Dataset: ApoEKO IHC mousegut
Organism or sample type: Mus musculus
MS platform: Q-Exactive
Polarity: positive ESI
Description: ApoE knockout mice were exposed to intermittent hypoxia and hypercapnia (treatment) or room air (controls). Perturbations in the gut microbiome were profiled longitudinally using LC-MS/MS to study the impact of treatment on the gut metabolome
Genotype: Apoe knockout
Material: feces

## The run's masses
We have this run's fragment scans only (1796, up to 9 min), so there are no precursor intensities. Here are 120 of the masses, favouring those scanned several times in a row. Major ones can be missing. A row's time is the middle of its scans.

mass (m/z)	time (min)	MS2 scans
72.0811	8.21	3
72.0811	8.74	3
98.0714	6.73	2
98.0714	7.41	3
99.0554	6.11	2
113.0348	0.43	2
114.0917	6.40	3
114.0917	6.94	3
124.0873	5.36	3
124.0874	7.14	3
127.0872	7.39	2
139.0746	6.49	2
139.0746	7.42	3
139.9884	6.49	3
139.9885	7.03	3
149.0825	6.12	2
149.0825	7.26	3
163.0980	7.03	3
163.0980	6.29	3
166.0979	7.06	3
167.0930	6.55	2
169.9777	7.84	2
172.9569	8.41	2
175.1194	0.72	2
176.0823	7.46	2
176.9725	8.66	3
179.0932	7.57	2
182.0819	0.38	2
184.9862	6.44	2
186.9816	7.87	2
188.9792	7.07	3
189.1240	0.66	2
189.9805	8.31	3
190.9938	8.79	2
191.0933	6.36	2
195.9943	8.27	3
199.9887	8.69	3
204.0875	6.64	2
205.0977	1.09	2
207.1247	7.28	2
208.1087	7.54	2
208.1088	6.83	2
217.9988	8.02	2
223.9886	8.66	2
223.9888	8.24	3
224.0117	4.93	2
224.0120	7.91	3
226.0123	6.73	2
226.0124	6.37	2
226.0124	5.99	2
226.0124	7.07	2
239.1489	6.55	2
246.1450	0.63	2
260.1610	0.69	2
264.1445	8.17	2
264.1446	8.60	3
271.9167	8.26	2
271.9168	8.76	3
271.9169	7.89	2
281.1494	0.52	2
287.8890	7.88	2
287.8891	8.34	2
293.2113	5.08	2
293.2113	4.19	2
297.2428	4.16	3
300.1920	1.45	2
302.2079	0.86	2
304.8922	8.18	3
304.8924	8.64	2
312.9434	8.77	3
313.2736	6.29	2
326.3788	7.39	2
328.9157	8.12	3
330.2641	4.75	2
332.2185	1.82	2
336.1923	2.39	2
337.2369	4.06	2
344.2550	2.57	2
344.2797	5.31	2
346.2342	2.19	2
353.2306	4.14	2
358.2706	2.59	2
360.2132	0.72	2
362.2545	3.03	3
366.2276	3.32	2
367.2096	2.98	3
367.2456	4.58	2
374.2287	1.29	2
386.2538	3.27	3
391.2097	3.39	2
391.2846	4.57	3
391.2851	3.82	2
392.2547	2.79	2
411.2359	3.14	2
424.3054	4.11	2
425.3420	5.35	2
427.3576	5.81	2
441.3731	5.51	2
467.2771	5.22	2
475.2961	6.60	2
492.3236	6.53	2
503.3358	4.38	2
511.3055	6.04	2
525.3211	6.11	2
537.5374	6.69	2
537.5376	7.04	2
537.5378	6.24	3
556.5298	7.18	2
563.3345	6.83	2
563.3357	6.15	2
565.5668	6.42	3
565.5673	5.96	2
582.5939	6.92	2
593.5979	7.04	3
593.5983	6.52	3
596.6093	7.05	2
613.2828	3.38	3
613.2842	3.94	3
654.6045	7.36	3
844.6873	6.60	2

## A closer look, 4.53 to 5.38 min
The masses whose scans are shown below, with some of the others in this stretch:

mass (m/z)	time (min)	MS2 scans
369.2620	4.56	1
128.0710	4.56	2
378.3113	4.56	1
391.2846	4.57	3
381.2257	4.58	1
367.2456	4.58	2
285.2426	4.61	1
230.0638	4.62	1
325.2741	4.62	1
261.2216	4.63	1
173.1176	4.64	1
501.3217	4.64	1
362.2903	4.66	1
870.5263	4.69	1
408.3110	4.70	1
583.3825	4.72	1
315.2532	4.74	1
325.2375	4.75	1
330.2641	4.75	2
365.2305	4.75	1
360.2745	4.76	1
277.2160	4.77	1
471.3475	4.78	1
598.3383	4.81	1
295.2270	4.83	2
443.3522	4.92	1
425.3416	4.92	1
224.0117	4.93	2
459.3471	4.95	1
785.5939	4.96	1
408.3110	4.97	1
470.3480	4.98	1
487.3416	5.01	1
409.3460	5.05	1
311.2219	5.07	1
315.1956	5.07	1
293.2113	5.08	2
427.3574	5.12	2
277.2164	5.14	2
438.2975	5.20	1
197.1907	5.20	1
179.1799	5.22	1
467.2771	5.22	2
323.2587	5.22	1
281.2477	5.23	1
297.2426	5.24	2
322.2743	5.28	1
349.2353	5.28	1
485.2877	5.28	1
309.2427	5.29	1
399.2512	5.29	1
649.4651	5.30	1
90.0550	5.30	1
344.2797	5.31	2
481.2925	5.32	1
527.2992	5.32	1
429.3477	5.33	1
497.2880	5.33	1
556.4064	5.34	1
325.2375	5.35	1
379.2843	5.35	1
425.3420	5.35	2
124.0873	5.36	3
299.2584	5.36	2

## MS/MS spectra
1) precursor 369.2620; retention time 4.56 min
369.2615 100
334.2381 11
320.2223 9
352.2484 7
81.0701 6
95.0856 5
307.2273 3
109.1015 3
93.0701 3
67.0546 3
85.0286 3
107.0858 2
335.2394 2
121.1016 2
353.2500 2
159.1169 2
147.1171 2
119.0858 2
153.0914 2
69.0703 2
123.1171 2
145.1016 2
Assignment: Ion formula probably C19H38NaO5+. A better scan would help confirm this.
Fragment ions: 67.0546 C5H7+; 69.0703 C5H9+; 81.0701 C6H9+; 85.0286 C4H5O2+; 93.0701 C7H9+; 95.0856 C7H11+; 107.0858 C8H11+; 109.1015 C8H13+; 119.0858 C9H11+; 121.1016 C9H13+; 123.1171 C9H15+; 145.1016 C11H13+; 147.1171 C11H15+; 153.0914 C9H13O2+; 159.1169 C12H15+; 369.2615 C19H38NaO5+ (precursor)

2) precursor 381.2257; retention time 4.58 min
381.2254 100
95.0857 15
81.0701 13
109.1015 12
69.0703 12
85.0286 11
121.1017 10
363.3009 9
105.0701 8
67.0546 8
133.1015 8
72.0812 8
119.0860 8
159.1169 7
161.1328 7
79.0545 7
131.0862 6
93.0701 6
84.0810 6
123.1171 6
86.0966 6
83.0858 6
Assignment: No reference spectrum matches. No formula scored well. Small ions: 161.1328 C12H17+, 159.1169 C12H15+, 133.1015 C10H13+, 131.0862 C10H11+, 123.1171 C9H15+, 121.1017 C9H13+, 119.0860 C9H11+, 109.1015 C8H13+, 105.0701 C8H9+, 95.0857 C7H11+, 93.0701 C7H9+, 86.0966 C5H12N+, 85.0286 C4H5O2+, 84.0810 C5H10N+, 83.0858 C6H11+, 81.0701 C6H9+, 79.0545 C6H7+, 72.0812 C4H10N+, 69.0703 C5H9+, 67.0546 C5H7+. Commonly read as 86.0966 (leucine or isoleucine immonium), 84.0810 (lysine or pipecolate immonium), though other structures fit.

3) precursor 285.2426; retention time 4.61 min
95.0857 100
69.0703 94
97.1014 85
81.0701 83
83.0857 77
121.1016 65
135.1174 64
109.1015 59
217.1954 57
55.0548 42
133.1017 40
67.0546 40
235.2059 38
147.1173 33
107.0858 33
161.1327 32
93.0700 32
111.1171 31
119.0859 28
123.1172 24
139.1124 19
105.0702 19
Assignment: Ion formula C17H33O3+; adduct and structure open. Likely class: Fatty Acyls.
Fragment ions: 55.0548 C4H7+; 67.0546 C5H7+; 69.0703 C5H9+; 81.0701 C6H9+; 83.0857 C6H11+; 93.0700 C7H9+; 95.0857 C7H11+; 97.1014 C7H13+; 105.0702 C8H9+; 107.0858 C8H11+; 109.1015 C8H13+; 111.1171 C8H15+; 119.0859 C9H11+; 121.1016 C9H13+; 123.1172 C9H15+; 133.1017 C10H13+; 135.1174 C10H15+; 139.1124 C9H15O+; 147.1173 C11H15+; 217.1954 C16H25+; 235.2059 C16H27O+

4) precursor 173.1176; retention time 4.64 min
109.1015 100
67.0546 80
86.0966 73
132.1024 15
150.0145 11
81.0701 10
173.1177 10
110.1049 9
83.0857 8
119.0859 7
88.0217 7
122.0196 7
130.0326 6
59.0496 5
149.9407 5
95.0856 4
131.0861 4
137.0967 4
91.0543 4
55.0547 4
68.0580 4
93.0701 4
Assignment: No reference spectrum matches. No formula scored well. Losses from the precursor: CH2O2 + H2O to 109.1015. Small ions: 132.1024 C6H14NO2+, 109.1015 C8H13+, 83.0857 C6H11+, 81.0701 C6H9+, 67.0546 C5H7+, 59.0496 C3H7O+.

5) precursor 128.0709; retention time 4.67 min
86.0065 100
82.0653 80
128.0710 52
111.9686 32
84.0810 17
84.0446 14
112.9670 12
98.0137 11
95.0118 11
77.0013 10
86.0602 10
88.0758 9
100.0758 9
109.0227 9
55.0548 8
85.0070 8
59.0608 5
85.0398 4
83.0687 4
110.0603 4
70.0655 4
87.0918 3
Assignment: Ion formula probably C6H10NO2+.

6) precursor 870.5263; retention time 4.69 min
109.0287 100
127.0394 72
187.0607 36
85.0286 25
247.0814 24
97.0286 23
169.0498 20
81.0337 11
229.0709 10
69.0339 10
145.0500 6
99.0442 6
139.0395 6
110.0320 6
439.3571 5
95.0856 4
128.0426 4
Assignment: Ion C45H76NO15+, likely [M+NH4]+ of C45H72O15; structure open. Likely class: Prenol lipids.
Fragment ions: 69.0339 C4H5O+; 81.0337 C5H5O+; 85.0286 C4H5O2+; 95.0856 C7H11+; 97.0286 C5H5O2+; 99.0442 C5H7O2+; 109.0287 C6H5O2+; 127.0394 C6H7O3+; 139.0395 C7H7O3+; 145.0500 C6H9O4+; 169.0498 C8H9O4+; 187.0607 C8H11O5+; 229.0709 C10H13O6+; 247.0814 C10H15O7+; 439.3571 C30H47O2+

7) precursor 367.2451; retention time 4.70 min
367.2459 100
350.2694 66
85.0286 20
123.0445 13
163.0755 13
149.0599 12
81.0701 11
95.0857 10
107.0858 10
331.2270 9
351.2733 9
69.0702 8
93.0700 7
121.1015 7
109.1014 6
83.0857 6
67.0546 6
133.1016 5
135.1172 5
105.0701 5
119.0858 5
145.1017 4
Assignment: Ion formula probably C19H36NaO5+. Another ion of the same compound would help confirm this.
Fragment ions: 67.0546 C5H7+; 69.0702 C5H9+; 81.0701 C6H9+; 83.0857 C6H11+; 85.0286 C4H5O2+; 93.0700 C7H9+; 95.0857 C7H11+; 105.0701 C8H9+; 107.0858 C8H11+; 109.1014 C8H13+; 119.0858 C9H11+; 121.1015 C9H13+; 123.0445 C7H7O2+; 133.1016 C10H13+; 135.1172 C10H15+; 145.1017 C11H13+; 149.0599 C9H9O2+; 163.0755 C10H11O2+; 367.2459 C19H36NaO5+ (precursor)

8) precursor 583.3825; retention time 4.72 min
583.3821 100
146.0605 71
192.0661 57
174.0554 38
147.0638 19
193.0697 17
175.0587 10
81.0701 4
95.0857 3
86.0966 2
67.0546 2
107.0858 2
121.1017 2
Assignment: Ion formula C30H56NaO9+; adduct and structure open. Another ion of the same compound would help confirm this. Much of the strong signal is not assigned to this ion.

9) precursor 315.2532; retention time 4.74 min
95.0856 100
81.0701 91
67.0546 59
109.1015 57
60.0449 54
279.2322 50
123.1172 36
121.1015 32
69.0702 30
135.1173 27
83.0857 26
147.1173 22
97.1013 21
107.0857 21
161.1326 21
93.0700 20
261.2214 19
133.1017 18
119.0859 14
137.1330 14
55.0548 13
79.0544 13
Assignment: Ion C18H35O4+, likely [M+H]+ of C18H34O4; structure open.
Fragment ions: 55.0548 C4H7+; 67.0546 C5H7+; 69.0702 C5H9+; 79.0544 C6H7+; 81.0701 C6H9+; 83.0857 C6H11+; 93.0700 C7H9+; 95.0856 C7H11+; 97.1013 C7H13+; 107.0857 C8H11+; 109.1015 C8H13+; 119.0859 C9H11+; 121.1015 C9H13+; 123.1172 C9H15+; 133.1017 C10H13+; 135.1173 C10H15+; 137.1330 C10H17+; 147.1173 C11H15+; 161.1326 C12H17+; 261.2214 C18H29O+ (3 H2O lost); 279.2322 C18H31O2+ (2 H2O lost)
Ranked candidates for C18H34O4 [M+H]+: 18-hydroxy-(9,10)-epoxy-octadecanoate, O=C(O)CCCCCCCC1OC1CCCCCCCCO, p=0.10; not listed, p=0.90

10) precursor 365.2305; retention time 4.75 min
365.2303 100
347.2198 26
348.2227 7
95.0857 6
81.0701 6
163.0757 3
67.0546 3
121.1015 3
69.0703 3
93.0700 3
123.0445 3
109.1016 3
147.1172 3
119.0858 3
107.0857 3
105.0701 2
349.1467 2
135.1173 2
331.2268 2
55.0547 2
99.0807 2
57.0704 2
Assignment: Ion C19H34NaO5+, likely [M+Na]+ of C19H34O5; structure open.
Fragment ions: 55.0547 C4H7+; 57.0704 C4H9+; 67.0546 C5H7+; 69.0703 C5H9+; 81.0701 C6H9+; 93.0700 C7H9+; 95.0857 C7H11+; 99.0807 C6H11O+; 105.0701 C8H9+; 107.0857 C8H11+; 109.1016 C8H13+; 119.0858 C9H11+; 121.1015 C9H13+; 123.0445 C7H7O2+; 135.1173 C10H15+; 147.1172 C11H15+; 163.0757 C10H11O2+; 347.2198 C19H32NaO4+ (H2O lost); 365.2303 C19H34NaO5+ (precursor)

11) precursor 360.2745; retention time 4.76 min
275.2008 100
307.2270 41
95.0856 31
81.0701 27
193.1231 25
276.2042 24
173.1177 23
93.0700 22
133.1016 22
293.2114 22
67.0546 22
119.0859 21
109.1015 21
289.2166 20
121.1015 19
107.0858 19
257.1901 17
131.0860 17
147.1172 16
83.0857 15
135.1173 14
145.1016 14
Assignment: Comes out with scan 10, and together they fit one molecule, C19H34O5, as [M+Na]+ there and [M+NH4]+ here. Tentatively the lipid FA 18:2;O3 methyl ester (C19H34O5, [M+NH4]+).
Fragment ions: 67.0546 C5H7+; 81.0701 C6H9+; 83.0857 C6H11+; 93.0700 C7H9+; 95.0856 C7H11+; 107.0858 C8H11+; 109.1015 C8H13+; 119.0859 C9H11+; 121.1015 C9H13+; 131.0860 C10H11+; 133.1016 C10H13+; 135.1173 C10H15+; 145.1016 C11H13+; 147.1172 C11H15+; 173.1177 C9H17O3+; 193.1231 C12H17O2+; 257.1901 C18H25O+; 275.2008 C18H27O2+; 289.2166 C19H29O2+; 293.2114 C18H29O3+; 307.2270 C19H31O3+ (2 H2O + NH3 lost)

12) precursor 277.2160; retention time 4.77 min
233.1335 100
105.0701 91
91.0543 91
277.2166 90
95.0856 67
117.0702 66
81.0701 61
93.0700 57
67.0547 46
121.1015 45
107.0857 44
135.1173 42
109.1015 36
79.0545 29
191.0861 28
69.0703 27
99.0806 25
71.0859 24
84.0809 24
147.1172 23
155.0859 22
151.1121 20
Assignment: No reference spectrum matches. No formula scored well. Small ions: 151.1121 C10H15O+, 147.1172 C11H15+, 135.1173 C10H15+, 121.1015 C9H13+, 117.0702 C9H9+, 109.1015 C8H13+, 107.0857 C8H11+, 105.0701 C8H9+, 99.0806 C6H11O+, 95.0856 C7H11+, 93.0700 C7H9+, 91.0543 C7H7+, 84.0809 C5H10N+, 81.0701 C6H9+, 79.0545 C6H7+, 71.0859 C5H11+, 69.0703 C5H9+, 67.0547 C5H7+. Commonly read as 91.0543 (benzyl or tropylium), 84.0809 (lysine or pipecolate immonium), though other structures fit.

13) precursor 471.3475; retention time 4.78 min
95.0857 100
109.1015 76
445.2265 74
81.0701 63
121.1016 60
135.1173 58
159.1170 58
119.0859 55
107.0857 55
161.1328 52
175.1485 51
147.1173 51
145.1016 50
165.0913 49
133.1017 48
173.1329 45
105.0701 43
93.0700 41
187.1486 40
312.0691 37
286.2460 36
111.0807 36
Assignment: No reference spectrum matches. No formula scored well. Small ions: 173.1329 C13H17+, 161.1328 C12H17+, 159.1170 C12H15+, 147.1173 C11H15+, 145.1016 C11H13+, 135.1173 C10H15+, 133.1017 C10H13+, 121.1016 C9H13+, 119.0859 C9H11+, 111.0807 C7H11O+, 109.1015 C8H13+, 107.0857 C8H11+, 105.0701 C8H9+, 95.0857 C7H11+, 93.0700 C7H9+, 81.0701 C6H9+.

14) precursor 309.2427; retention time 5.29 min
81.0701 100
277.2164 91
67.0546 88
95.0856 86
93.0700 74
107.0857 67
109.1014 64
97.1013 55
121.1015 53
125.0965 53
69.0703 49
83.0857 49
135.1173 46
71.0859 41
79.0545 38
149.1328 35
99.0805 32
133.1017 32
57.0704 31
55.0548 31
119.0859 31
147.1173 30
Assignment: Tentatively the lipid FA 18:3;O methyl ester (C19H32O3, [M+H]+).
Fragment ions: 55.0548 C4H7+; 57.0704 C4H9+; 67.0546 C5H7+; 69.0703 C5H9+; 71.0859 C5H11+; 79.0545 C6H7+; 81.0701 C6H9+; 83.0857 C6H11+; 93.0700 C7H9+; 95.0856 C7H11+; 97.1013 C7H13+; 99.0805 C6H11O+; 107.0857 C8H11+; 109.1014 C8H13+; 119.0859 C9H11+; 121.1015 C9H13+; 125.0965 C8H13O+; 133.1017 C10H13+; 135.1173 C10H15+; 147.1173 C11H15+; 149.1328 C11H17+; 277.2164 C18H29O2+ (CH4O lost)

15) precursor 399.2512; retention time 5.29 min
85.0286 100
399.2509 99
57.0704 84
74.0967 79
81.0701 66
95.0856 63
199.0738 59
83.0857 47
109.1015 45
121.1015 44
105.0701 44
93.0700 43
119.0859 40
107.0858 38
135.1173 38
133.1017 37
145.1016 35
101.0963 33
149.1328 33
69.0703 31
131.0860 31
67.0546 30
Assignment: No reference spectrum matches. No formula scored well. Small ions: 149.1328 C11H17+, 145.1016 C11H13+, 135.1173 C10H15+, 133.1017 C10H13+, 131.0860 C10H11+, 121.1015 C9H13+, 119.0859 C9H11+, 109.1015 C8H13+, 107.0858 C8H11+, 105.0701 C8H9+, 101.0963 C6H13O+, 95.0856 C7H11+, 93.0700 C7H9+, 85.0286 C4H5O2+, 83.0857 C6H11+, 81.0701 C6H9+, 74.0967 C4H12N+, 69.0703 C5H9+, 67.0546 C5H7+, 57.0704 C4H9+.

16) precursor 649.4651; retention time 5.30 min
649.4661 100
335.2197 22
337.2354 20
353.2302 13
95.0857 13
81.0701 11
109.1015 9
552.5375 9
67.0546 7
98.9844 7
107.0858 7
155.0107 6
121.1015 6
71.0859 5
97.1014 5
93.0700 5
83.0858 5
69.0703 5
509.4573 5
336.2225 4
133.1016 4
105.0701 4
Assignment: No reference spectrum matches. No formula scored well. Small ions: 133.1016 C10H13+, 121.1015 C9H13+, 109.1015 C8H13+, 107.0858 C8H11+, 105.0701 C8H9+, 97.1014 C7H13+, 95.0857 C7H11+, 93.0700 C7H9+, 83.0858 C6H11+, 81.0701 C6H9+, 71.0859 C5H11+, 69.0703 C5H9+, 67.0546 C5H7+.

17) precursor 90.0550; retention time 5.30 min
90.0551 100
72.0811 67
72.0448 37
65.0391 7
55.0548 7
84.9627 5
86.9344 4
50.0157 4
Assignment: Ion C3H8NO2+, likely [M+H]+ of C3H7NO2; structure open.

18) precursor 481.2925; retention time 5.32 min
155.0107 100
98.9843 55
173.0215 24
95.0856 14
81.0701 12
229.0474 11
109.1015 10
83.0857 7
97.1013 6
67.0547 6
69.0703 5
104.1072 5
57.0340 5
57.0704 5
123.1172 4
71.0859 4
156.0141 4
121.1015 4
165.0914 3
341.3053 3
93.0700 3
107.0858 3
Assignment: Tentatively the lipid LPG O-17:2 (C23H45O8P, [M+H]+).
Fragment ions: 57.0340 C3H5O+; 57.0704 C4H9+; 67.0547 C5H7+; 69.0703 C5H9+; 71.0859 C5H11+; 81.0701 C6H9+; 83.0857 C6H11+; 95.0856 C7H11+; 97.1013 C7H13+; 98.9843 H4O4P+; 109.1015 C8H13+; 123.1172 C9H15+; 155.0107 C3H8O5P+; 173.0215 C3H10O6P+; 229.0474 C6H14O7P+

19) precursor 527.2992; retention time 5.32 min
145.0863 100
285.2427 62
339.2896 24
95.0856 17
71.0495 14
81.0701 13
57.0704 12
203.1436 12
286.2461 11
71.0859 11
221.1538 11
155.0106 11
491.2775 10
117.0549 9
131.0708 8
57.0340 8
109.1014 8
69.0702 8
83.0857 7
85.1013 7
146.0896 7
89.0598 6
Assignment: Ion C24H48O10P+, likely [M+H]+ of C24H47O10P; structure open. Likely class: Glycerophospholipids.
Fragment ions: 57.0340 C3H5O+; 57.0704 C4H9+; 69.0702 C5H9+; 71.0495 C4H7O+; 71.0859 C5H11+; 81.0701 C6H9+; 83.0857 C6H11+; 85.1013 C6H13+; 89.0598 C4H9O2+; 95.0856 C7H11+; 109.1014 C8H13+; 117.0549 C5H9O3+; 131.0708 C6H11O3+; 145.0863 C7H13O3+; 155.0106 C3H8O5P+; 203.1436 C14H19O+; 221.1538 C14H21O2+; 285.2427 C17H33O3+; 339.2896 C21H39O3+; 491.2775 C24H44O8P+ (2 H2O lost)

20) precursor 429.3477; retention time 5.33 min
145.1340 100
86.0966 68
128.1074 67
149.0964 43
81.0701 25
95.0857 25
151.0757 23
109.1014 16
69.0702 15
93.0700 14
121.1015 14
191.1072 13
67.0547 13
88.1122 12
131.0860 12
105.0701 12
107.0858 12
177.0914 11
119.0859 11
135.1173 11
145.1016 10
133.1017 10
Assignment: Best formula C27H44N2O2 as [M+H]+; not identified further.
Fragment ions: 67.0547 C5H7+; 69.0702 C5H9+; 81.0701 C6H9+; 86.0966 C5H12N+; 88.1122 C5H14N+; 93.0700 C7H9+; 95.0857 C7H11+; 105.0701 C8H9+; 107.0858 C8H11+; 109.1014 C8H13+; 119.0859 C9H11+; 121.1015 C9H13+; 128.1074 C7H14NO+; 131.0860 C10H11+; 133.1017 C10H13+; 135.1173 C10H15+; 145.1016 C11H13+; 145.1340 C7H17N2O+; 149.0964 C10H13O+; 151.0757 C9H11O2+; 177.0914 C11H13O2+; 191.1072 C12H15O2+

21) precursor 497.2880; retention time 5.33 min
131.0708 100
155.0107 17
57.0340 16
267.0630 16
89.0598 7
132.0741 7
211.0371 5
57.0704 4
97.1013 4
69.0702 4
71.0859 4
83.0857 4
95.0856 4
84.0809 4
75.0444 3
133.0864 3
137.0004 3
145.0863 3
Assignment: Ion formula probably C23H46O9P+.
Fragment ions: 57.0340 C3H5O+; 57.0704 C4H9+; 69.0702 C5H9+; 89.0598 C4H9O2+; 97.1013 C7H13+; 131.0708 C6H11O3+; 155.0107 C3H8O5P+; 211.0371 C6H12O6P+; 267.0630 C9H16O7P+

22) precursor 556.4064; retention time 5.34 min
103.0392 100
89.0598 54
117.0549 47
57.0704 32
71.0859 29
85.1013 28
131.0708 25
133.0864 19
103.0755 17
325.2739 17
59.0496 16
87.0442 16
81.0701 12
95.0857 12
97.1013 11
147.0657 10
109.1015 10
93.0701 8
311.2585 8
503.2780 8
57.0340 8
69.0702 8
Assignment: Likely CCCCCCCCCCCOCCOCCOCCOCCOCCOCCOCCOCC(=O)O or a close isomer (C27H54O10, [M+NH4]+). Likely class: Carboxylic acids and derivatives.
Fragment ions: 57.0340 C3H5O+; 57.0704 C4H9+; 59.0496 C3H7O+; 69.0702 C5H9+; 71.0859 C5H11+; 81.0701 C6H9+; 85.1013 C6H13+; 87.0442 C4H7O2+; 89.0598 C4H9O2+; 93.0701 C7H9+; 95.0857 C7H11+; 97.1013 C7H13+; 103.0392 C4H7O3+; 103.0755 C5H11O2+; 109.1015 C8H13+; 117.0549 C5H9O3+; 131.0708 C6H11O3+; 133.0864 C6H13O3+; 147.0657 C6H11O4+

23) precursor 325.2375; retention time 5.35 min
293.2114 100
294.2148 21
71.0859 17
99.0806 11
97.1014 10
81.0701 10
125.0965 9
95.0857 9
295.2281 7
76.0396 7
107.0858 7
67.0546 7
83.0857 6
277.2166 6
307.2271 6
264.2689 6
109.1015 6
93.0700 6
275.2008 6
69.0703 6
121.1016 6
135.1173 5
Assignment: Ion formula C19H33O4+; adduct and structure open. Likely class: Fatty Acyls.
Fragment ions: 67.0546 C5H7+; 69.0703 C5H9+; 71.0859 C5H11+; 81.0701 C6H9+; 83.0857 C6H11+; 93.0700 C7H9+; 95.0857 C7H11+; 97.1014 C7H13+; 99.0806 C6H11O+; 107.0858 C8H11+; 109.1015 C8H13+; 121.1016 C9H13+; 125.0965 C8H13O+; 135.1173 C10H15+; 275.2008 C18H27O2+; 277.2166 C18H29O2+ (CH4O2 lost); 293.2114 C18H29O3+ (CH4O lost); 295.2281 C18H31O3+ (CH2O lost); 307.2271 C19H31O3+ (H2O lost)

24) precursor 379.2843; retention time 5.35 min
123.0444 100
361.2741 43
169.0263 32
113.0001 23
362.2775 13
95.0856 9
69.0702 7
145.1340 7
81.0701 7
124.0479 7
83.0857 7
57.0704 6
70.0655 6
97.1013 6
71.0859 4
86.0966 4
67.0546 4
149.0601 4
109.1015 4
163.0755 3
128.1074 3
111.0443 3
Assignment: Ion C23H39O4+, likely [M+H]+ of C23H38O4; structure open.
Fragment ions: 57.0704 C4H9+; 69.0702 C5H9+; 71.0859 C5H11+; 81.0701 C6H9+; 83.0857 C6H11+; 95.0856 C7H11+; 97.1013 C7H13+; 123.0444 C7H7O2+; 361.2741 C23H37O3+ (H2O lost)

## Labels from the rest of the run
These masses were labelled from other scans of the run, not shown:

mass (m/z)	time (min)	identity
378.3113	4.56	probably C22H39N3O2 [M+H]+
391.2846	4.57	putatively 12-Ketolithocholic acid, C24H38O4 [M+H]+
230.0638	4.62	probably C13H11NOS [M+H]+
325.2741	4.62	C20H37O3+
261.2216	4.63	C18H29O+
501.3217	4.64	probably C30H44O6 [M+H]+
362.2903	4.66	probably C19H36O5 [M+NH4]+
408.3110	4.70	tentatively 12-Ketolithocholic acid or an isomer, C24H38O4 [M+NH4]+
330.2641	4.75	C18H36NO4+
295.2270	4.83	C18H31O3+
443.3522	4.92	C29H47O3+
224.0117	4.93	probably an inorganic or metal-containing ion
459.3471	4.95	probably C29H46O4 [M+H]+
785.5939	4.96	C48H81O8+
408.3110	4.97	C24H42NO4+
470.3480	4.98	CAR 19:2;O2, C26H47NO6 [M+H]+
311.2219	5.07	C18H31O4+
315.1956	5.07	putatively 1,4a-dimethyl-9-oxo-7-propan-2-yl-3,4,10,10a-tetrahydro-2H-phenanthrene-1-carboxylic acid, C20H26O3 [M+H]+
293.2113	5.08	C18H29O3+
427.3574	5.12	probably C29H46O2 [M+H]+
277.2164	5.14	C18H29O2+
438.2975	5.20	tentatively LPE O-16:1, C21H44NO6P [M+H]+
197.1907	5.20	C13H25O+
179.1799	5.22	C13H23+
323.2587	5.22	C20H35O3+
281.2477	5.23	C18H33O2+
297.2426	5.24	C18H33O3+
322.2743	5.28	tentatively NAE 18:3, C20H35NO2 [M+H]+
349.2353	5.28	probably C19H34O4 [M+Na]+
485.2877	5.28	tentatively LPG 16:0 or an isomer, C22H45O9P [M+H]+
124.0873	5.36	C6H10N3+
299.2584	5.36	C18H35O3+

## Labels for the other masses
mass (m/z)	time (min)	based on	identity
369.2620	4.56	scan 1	tentatively C19H38NaO5+
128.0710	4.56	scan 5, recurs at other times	tentatively C6H10NO2+ (perhaps background, or a peak's tail)
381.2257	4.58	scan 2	unassigned
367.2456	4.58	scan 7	tentatively C19H36NaO5+
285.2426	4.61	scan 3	C17H33O3+
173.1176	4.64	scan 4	unassigned
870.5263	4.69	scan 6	probably C45H72O15 [M+NH4]+
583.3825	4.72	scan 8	probably C30H56NaO9+ (the spectrum may be mixed)
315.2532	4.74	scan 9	probably C18H34O4 [M+H]+
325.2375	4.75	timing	probably [M+H-H2O]+ of the molecule that gives 360.2745 (tentatively FA 18:2;O3 methyl ester)
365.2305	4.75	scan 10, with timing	probably [M+Na]+ of the molecule that gives 360.2745 (tentatively FA 18:2;O3 methyl ester)
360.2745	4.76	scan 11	tentatively FA 18:2;O3 methyl ester, C19H34O5 [M+NH4]+
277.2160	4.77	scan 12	unassigned
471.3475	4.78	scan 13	unassigned
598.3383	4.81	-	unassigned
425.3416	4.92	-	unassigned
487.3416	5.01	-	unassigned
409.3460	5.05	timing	probably [M+H-H2O]+ of the molecule that gives 427.3574 (C29H46O2)
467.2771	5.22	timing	probably [M+H-H2O]+ of the molecule that gives 485.2877 (tentatively LPG 16:0 or an isomer)
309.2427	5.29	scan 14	tentatively FA 18:3;O methyl ester, C19H32O3 [M+H]+
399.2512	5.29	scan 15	unassigned
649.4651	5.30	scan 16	unassigned
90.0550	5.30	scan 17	probably C3H7NO2 [M+H]+
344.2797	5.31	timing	probably [M+NH4]+ of the molecule that gives 349.2353 (C19H34O4)
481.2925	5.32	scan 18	tentatively LPG O-17:2, C23H45O8P [M+H]+
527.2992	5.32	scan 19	probably C24H47O10P [M+H]+
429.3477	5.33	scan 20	probably C27H44N2O2 [M+H]+
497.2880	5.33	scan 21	tentatively C23H46O9P+
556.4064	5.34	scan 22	likely CCCCCCCCCCCOCCOCCOCCOCCOCCOCCOCCOCC(=O)O or an isomer, C27H54O10 [M+NH4]+, usually a lab contaminant
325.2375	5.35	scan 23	C19H33O4+
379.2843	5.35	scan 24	probably C23H38O4 [M+H]+
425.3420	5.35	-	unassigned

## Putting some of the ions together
- At 4.76 min, 3 masses probably come from one molecule, tentatively FA 18:2;O3 methyl ester (C19H34O5): 360.2745 [M+NH4]+, 365.2305 [M+Na]+ and 325.2375 [M+H-H2O]+.
- At 5.12 min, 2 masses probably come from one molecule, C29H46O2: 427.3574 [M+H]+ and 409.3460 [M+H-H2O]+.
- At 5.28 min, 2 masses probably come from one molecule, C19H34O4: 349.2353 [M+Na]+ and 344.2797 [M+NH4]+.
- At 5.28 min, 2 masses probably come from one molecule, tentatively LPG 16:0 or an isomer (C22H45O9P): 485.2877 [M+H]+ and 467.2771 [M+H-H2O]+.